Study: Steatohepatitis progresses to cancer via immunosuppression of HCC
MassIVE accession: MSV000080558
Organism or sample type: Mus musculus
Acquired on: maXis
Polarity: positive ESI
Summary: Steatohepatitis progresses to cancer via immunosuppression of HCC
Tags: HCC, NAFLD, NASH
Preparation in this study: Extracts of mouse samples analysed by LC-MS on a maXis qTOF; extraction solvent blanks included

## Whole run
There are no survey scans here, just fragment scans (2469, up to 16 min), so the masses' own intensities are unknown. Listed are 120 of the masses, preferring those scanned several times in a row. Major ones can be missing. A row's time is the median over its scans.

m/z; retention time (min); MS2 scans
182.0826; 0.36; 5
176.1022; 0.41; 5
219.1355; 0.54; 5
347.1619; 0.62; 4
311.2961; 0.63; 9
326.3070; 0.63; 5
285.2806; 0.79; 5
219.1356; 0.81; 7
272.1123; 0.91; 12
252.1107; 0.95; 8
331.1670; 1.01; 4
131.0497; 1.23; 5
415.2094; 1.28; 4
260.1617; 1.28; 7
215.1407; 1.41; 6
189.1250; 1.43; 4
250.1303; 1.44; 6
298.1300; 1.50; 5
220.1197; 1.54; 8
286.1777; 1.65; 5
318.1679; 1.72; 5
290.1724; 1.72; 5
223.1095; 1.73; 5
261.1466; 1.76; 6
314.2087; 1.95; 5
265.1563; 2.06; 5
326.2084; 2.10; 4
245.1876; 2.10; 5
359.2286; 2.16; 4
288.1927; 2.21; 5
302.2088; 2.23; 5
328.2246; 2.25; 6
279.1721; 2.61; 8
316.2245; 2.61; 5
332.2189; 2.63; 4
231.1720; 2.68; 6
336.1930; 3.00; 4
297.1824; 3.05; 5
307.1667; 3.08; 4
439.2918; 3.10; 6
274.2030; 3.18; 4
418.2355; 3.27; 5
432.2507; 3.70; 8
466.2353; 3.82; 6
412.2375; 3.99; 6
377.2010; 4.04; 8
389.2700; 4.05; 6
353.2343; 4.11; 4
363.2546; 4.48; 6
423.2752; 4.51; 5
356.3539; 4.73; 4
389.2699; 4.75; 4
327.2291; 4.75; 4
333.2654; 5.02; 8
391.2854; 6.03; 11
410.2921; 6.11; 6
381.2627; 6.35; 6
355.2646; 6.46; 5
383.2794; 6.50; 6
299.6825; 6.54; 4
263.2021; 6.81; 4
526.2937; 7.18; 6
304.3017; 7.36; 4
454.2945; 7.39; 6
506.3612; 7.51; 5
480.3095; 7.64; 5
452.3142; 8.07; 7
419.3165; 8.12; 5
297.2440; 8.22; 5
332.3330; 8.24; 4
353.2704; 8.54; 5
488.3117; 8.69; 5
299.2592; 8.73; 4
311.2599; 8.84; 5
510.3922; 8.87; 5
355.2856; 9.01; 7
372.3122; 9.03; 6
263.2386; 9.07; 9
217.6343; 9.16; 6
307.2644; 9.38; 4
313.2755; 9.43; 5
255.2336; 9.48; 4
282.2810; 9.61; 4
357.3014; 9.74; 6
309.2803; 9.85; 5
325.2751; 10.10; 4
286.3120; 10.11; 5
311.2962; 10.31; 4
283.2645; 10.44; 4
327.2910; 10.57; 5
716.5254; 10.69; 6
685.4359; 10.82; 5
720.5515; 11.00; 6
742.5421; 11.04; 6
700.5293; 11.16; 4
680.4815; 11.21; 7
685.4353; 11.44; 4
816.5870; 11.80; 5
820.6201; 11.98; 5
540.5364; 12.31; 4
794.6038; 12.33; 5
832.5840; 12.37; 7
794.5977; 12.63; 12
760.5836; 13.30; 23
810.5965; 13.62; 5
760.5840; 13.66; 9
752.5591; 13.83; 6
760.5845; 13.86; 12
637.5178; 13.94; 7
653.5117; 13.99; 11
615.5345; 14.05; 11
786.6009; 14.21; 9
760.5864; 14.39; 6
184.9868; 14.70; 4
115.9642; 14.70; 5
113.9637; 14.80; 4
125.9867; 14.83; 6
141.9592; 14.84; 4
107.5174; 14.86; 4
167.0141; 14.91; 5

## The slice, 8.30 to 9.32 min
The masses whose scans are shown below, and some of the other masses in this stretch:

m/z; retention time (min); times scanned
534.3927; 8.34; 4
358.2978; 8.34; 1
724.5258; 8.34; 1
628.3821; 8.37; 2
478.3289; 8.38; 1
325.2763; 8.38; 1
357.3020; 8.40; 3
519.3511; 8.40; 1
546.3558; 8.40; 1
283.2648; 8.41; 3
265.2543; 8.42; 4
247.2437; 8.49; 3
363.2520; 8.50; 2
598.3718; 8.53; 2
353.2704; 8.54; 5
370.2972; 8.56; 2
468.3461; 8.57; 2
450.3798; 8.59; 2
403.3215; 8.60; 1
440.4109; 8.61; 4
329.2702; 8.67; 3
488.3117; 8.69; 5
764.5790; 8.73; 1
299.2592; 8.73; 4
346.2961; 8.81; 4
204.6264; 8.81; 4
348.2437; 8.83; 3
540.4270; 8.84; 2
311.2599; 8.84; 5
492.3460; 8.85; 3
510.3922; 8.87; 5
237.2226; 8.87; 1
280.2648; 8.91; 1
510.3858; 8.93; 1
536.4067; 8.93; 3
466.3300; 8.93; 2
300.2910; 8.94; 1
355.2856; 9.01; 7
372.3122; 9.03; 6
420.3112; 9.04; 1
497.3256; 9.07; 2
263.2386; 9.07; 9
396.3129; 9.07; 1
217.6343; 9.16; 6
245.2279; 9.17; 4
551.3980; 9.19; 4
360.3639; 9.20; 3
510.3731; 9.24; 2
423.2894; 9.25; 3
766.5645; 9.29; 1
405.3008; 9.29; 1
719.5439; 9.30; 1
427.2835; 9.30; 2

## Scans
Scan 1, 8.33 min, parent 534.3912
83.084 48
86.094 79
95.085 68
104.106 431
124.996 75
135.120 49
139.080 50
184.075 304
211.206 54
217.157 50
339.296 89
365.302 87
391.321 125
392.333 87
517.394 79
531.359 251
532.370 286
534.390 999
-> Probably LPC O-20:2, C28H56NO6P, as [M+H]+. Confidence 0.74.
Peaks:
- m/z 83.084 C6H11+
- m/z 95.085 C7H11+
- m/z 104.106 C5H14NO+
- m/z 211.206 C14H27O+
- m/z 365.302 C23H41O3+
- m/z 391.321 C25H43O3+
- m/z 392.333 C21H47NO3P+ (loss of C7H10O3)
- m/z 534.390 precursor

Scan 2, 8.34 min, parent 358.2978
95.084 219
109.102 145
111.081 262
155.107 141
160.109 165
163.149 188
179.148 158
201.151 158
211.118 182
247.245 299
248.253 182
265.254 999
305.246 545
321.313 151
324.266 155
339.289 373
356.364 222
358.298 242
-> Likely formula C20H36O4 ([M+NH4]+, ion C20H40NO4+). This scan alone may not settle the call. Confidence 0.85.
Peaks:
- m/z 109.102 C8H13+
- m/z 111.081 C7H11O+
- m/z 155.107 C9H15O2+
- m/z 163.149 C12H19+
- m/z 247.245 C18H31+
- m/z 265.254 C18H33O+ (loss of C2H7NO3)
- m/z 305.246 C20H33O2+ (loss of 2 H2O + NH3)
- m/z 358.298 precursor

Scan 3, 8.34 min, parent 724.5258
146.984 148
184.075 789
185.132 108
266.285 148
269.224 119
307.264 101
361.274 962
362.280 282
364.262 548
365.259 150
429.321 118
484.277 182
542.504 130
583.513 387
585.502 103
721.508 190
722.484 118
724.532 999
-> Composition C41H75NO7P+; not identified further. Confidence 0.94.
Peaks:
- m/z 146.984 C4H4O4P+
- m/z 185.132 C14H17+
- m/z 266.285 C18H36N+
- m/z 307.264 C20H35O2+
- m/z 361.274 C23H37O3+
- m/z 583.513 C39H67O3+ (loss of C2H8NO4P)
- m/z 585.502 C35H70O4P+ (loss of C6H5NO3)
- m/z 724.532 precursor

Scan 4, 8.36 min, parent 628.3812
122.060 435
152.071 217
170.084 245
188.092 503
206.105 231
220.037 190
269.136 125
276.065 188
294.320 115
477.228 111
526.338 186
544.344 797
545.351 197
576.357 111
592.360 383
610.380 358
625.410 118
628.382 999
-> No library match. Formula: undetermined. Neutral losses: 2 H2O to 592.360.

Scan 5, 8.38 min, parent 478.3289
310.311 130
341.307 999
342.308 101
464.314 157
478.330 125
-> Ion formula probably C24H49NO6P+. Confidence 0.85.
Chance of each structure for C24H50NO7P [M+H-H2O]+:
- 0.25 CCCCCCCCCCCCCCCCCC(=O)OCC(O)COP(=O)(O)OCCNC
- 0.75 not listed
Peaks:
- m/z 310.311 C20H40NO+ (loss of C4H9O5P)
- m/z 341.307 C21H41O3+ (loss of C3H8NO3P)
- m/z 464.314 C23H47NO6P+ (loss of CH2)
- m/z 478.330 precursor

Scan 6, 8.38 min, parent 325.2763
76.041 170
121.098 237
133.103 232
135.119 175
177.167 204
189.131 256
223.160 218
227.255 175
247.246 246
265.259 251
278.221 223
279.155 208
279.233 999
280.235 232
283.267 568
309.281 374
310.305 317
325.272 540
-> Composition C20H37O3+; not identified further. This scan alone may not settle the call. Some main peaks are unassigned, so the spectrum may be mixed.

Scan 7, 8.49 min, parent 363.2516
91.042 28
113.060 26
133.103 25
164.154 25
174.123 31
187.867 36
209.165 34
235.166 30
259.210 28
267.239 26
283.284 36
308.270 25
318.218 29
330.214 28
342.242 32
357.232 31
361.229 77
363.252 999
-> Ion formula probably C22H35O4+. This scan alone may not settle the call.

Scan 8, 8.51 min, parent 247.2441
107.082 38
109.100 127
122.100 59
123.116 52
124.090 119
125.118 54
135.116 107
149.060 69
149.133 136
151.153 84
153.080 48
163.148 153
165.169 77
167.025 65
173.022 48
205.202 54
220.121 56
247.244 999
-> Ion formula probably C18H31+.

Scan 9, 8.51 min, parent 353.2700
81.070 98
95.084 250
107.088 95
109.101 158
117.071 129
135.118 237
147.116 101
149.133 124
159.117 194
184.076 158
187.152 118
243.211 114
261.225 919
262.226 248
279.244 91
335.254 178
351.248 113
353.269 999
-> Composition C21H37O4+; not identified further. This scan alone may not settle the call.

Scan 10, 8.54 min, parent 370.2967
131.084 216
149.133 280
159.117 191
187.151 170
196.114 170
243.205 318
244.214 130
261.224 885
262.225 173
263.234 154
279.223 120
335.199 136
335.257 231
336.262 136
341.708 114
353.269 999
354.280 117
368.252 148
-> Ion formula probably C21H40NO4+. Confidence 0.56.
Peaks:
- m/z 131.084 C10H11+
- m/z 149.133 C11H17+
- m/z 159.117 C12H15+
- m/z 261.224 C18H29O+
- m/z 335.257 C21H35O3+ (loss of H2O + NH3)
- m/z 353.269 C21H37O4+ (loss of NH3)

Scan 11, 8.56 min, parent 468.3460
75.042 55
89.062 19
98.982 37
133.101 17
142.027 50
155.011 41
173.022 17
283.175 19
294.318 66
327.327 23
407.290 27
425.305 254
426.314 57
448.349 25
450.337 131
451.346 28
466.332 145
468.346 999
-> Tentatively the lipid LPE O-18:0 (C23H50NO6P, [M+H]+). Confidence 0.51.
Peaks:
- m/z 133.101 C10H13+
- m/z 142.027 C2H9NO4P+
- m/z 155.011 C3H8O5P+
- m/z 294.318 C20H40N+
- m/z 327.327 C21H43O2+ (loss of C2H8NO4P)
- m/z 407.290 C21H44O5P+ (loss of C2H7NO)
- m/z 425.305 C21H46O6P+ (loss of C2H5N)
- m/z 450.337 C23H49NO5P+ (loss of H2O)
- m/z 468.346 precursor

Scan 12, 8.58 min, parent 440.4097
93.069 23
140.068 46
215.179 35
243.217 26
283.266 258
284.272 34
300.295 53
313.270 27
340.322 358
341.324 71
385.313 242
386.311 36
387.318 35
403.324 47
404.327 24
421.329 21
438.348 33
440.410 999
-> Ion formula probably C27H54NO3+. This scan alone may not settle the call. Confidence 0.80.
Peaks:
- m/z 93.069 C7H9+
- m/z 215.179 C16H23+
- m/z 283.266 C18H35O2+ (loss of C9H19NO)
- m/z 340.322 C21H42NO2+ (loss of C6H12O)
- m/z 440.410 precursor

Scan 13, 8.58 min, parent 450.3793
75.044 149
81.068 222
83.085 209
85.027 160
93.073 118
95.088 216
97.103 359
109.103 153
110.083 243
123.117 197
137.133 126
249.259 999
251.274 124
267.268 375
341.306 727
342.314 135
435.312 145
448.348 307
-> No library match. Formula: undetermined. Low-mass fragments fit 123.117 C9H15+, 109.103 C8H13+, 97.103 C7H13+, 83.085 C6H11+, 75.044 C3H7O2+.

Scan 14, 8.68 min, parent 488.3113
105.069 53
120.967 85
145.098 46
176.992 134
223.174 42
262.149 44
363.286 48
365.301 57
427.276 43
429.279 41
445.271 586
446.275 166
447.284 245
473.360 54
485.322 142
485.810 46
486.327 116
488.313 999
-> Tentatively the lipid LPE O-18:1 (C23H48NO6P, [M+Na]+). Confidence 0.51.
Peaks:
- m/z 176.992 C3H7NaO5P+
- m/z 363.286 C21H40NaO3+ (loss of C2H8NO3P)
- m/z 365.301 C21H42NaO3+ (loss of C2H6NO3P)
- m/z 445.271 C21H43NaO6P+ (loss of C2H5N)
- m/z 488.313 precursor

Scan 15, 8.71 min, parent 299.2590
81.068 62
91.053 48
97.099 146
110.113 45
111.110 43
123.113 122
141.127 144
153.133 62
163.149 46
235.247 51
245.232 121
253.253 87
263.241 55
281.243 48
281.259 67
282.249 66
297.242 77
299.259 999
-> Ion formula probably C18H35O3+.

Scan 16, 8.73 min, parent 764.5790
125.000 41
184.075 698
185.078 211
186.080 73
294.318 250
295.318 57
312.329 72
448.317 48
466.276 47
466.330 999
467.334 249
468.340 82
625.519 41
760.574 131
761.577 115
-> Ion formula probably C41H83NO9P+. Confidence 0.56.
Peaks:
- m/z 125.000 C2H6O4P+
- m/z 294.318 C20H40N+
- m/z 312.329 C20H42NO+
- m/z 448.317 C23H47NO5P+
- m/z 466.330 C23H49NO6P+
- m/z 625.519 C34H74O7P+ (loss of C7H9NO2)

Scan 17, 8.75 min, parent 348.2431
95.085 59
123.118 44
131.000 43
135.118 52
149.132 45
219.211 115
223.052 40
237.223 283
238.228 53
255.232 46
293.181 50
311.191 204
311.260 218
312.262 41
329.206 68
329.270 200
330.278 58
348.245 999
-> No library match. Formula: undetermined. Low-mass fragments fit 135.118 C10H15+, 123.118 C9H15+.

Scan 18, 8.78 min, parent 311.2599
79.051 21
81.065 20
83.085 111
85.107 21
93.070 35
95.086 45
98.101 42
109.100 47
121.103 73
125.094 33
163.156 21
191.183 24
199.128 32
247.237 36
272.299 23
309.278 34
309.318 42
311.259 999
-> Ion formula probably C19H35O3+.

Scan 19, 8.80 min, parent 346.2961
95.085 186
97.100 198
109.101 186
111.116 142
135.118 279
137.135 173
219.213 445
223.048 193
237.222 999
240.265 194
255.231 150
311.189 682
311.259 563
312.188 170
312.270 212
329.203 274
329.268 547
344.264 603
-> Probably MG 16:1, C19H36O4, as [M+NH4]+. Confidence 0.77.
Peaks:
- m/z 95.085 C7H11+
- m/z 97.100 C7H13+
- m/z 109.101 C8H13+
- m/z 111.116 C8H15+
- m/z 135.118 C10H15+
- m/z 219.213 C16H27+
- m/z 237.222 C16H29O+
- m/z 255.231 C16H31O2+ (loss of C3H9NO2)
- m/z 311.259 C19H35O3+ (loss of H2O + NH3)
- m/z 329.268 C19H37O4+ (loss of NH3)

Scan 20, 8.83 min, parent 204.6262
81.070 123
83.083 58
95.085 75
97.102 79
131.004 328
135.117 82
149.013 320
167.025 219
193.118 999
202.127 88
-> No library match. Formula: undetermined.

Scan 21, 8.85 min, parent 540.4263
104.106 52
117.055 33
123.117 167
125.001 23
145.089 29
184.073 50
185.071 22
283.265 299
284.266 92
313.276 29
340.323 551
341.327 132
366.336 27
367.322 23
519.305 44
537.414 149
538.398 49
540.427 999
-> Likely formula C31H57NO6 ([M+H]+, ion C31H58NO6+). Confidence 0.76.
Chance of each structure for C31H57NO6 [M+H]+:
- 0.23 CCCCCCCCCCCCCCCC(=O)OCCN1C(C)(C)CC(OC(=O)CCC(=O)O)CC1(C)C (in silico)
- 0.77 not listed
Peaks:
- m/z 104.106 C5H14NO+
- m/z 117.055 C5H9O3+
- m/z 123.117 C9H15+
- m/z 283.265 C18H35O2+
- m/z 313.276 C19H37O3+
- m/z 340.323 C21H42NO2+
- m/z 366.336 C23H44NO2+ (loss of C8H14O4)
- m/z 367.322 C23H43O3+ (loss of C8H15NO3)
- m/z 540.427 precursor

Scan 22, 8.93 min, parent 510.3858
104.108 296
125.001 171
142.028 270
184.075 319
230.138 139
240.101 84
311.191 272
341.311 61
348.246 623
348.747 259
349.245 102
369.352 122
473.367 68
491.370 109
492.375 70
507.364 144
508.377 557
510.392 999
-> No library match. Formula: undetermined. Neutral losses: H2O to 492.375. Low-mass fragments fit 104.108 C5H14NO+.

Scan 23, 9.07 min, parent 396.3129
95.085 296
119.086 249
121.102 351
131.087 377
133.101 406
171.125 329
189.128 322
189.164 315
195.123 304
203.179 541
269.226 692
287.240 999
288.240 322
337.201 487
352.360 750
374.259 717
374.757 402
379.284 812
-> Composition C23H42NO4+; not identified further. Confidence 1.00.
Peaks:
- m/z 95.085 C7H11+
- m/z 119.086 C9H11+
- m/z 121.102 C9H13+
- m/z 131.087 C10H11+
- m/z 133.101 C10H13+
- m/z 189.128 C13H17O+
- m/z 189.164 C14H21+
- m/z 203.179 C15H23+ (loss of C8H19NO4)
- m/z 269.226 C20H29+
- m/z 287.240 C20H31O+
- m/z 379.284 C23H39O4+ (loss of NH3)

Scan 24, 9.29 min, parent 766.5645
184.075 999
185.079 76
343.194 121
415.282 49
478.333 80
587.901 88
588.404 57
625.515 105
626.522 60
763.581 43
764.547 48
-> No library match. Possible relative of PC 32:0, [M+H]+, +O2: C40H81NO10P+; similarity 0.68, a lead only. Formula: undetermined.

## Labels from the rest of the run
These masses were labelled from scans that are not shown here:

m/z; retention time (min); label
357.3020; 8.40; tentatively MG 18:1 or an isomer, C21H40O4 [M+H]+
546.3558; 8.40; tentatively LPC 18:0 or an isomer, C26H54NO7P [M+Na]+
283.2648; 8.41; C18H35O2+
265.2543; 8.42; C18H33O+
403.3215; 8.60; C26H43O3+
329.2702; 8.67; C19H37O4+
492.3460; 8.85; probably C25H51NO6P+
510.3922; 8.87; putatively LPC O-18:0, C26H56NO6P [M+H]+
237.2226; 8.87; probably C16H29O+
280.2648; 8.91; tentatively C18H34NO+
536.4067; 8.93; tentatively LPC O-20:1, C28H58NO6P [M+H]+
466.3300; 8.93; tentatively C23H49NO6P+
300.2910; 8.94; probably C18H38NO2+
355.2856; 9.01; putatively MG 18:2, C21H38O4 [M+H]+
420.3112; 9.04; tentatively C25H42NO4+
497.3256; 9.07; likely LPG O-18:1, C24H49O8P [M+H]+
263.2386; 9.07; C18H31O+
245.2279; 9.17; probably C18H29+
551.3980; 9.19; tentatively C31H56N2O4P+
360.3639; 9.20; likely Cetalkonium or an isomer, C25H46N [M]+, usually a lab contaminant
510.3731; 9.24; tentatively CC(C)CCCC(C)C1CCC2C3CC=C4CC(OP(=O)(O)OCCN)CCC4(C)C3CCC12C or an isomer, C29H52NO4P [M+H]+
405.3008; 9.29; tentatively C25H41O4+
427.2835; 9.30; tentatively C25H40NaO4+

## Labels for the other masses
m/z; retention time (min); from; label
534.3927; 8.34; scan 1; likely LPC O-20:2, C28H56NO6P [M+H]+
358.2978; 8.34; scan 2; probably C20H36O4 [M+NH4]+
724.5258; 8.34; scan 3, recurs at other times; C41H75NO7P+ (perhaps background, or a peak's tail)
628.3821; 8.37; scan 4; unassigned
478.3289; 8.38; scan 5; tentatively C24H49NO6P+
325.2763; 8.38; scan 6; probably C20H37O3+ (the spectrum may be mixed)
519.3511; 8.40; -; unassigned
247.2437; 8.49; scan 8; tentatively C18H31+
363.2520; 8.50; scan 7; tentatively C22H35O4+
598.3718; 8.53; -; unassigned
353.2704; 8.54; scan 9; probably C21H37O4+
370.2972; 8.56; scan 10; tentatively C21H40NO4+
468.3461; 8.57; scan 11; tentatively LPE O-18:0, C23H50NO6P [M+H]+
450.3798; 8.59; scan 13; unassigned
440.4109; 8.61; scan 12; tentatively C27H54NO3+
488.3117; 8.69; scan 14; tentatively LPE O-18:1, C23H48NO6P [M+Na]+
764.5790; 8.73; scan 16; tentatively C41H83NO9P+
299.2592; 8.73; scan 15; tentatively C18H35O3+
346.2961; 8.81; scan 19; likely MG 16:1, C19H36O4 [M+NH4]+
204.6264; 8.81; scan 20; unassigned
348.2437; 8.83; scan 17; unassigned
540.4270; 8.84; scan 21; probably C31H57NO6 [M+H]+
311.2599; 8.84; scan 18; tentatively C19H35O3+
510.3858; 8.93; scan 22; unassigned
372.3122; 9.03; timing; probably [M+NH4]+ of the molecule that gives 355.2856 (putatively MG 18:2)
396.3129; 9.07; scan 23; C23H42NO4+
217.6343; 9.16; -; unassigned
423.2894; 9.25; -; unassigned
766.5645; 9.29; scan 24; unassigned
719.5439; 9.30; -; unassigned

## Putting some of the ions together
- At 9.01 min, 2 masses probably come from one molecule, putatively MG 18:2 (C21H38O4): 355.2856 [M+H]+ and 372.3122 [M+NH4]+.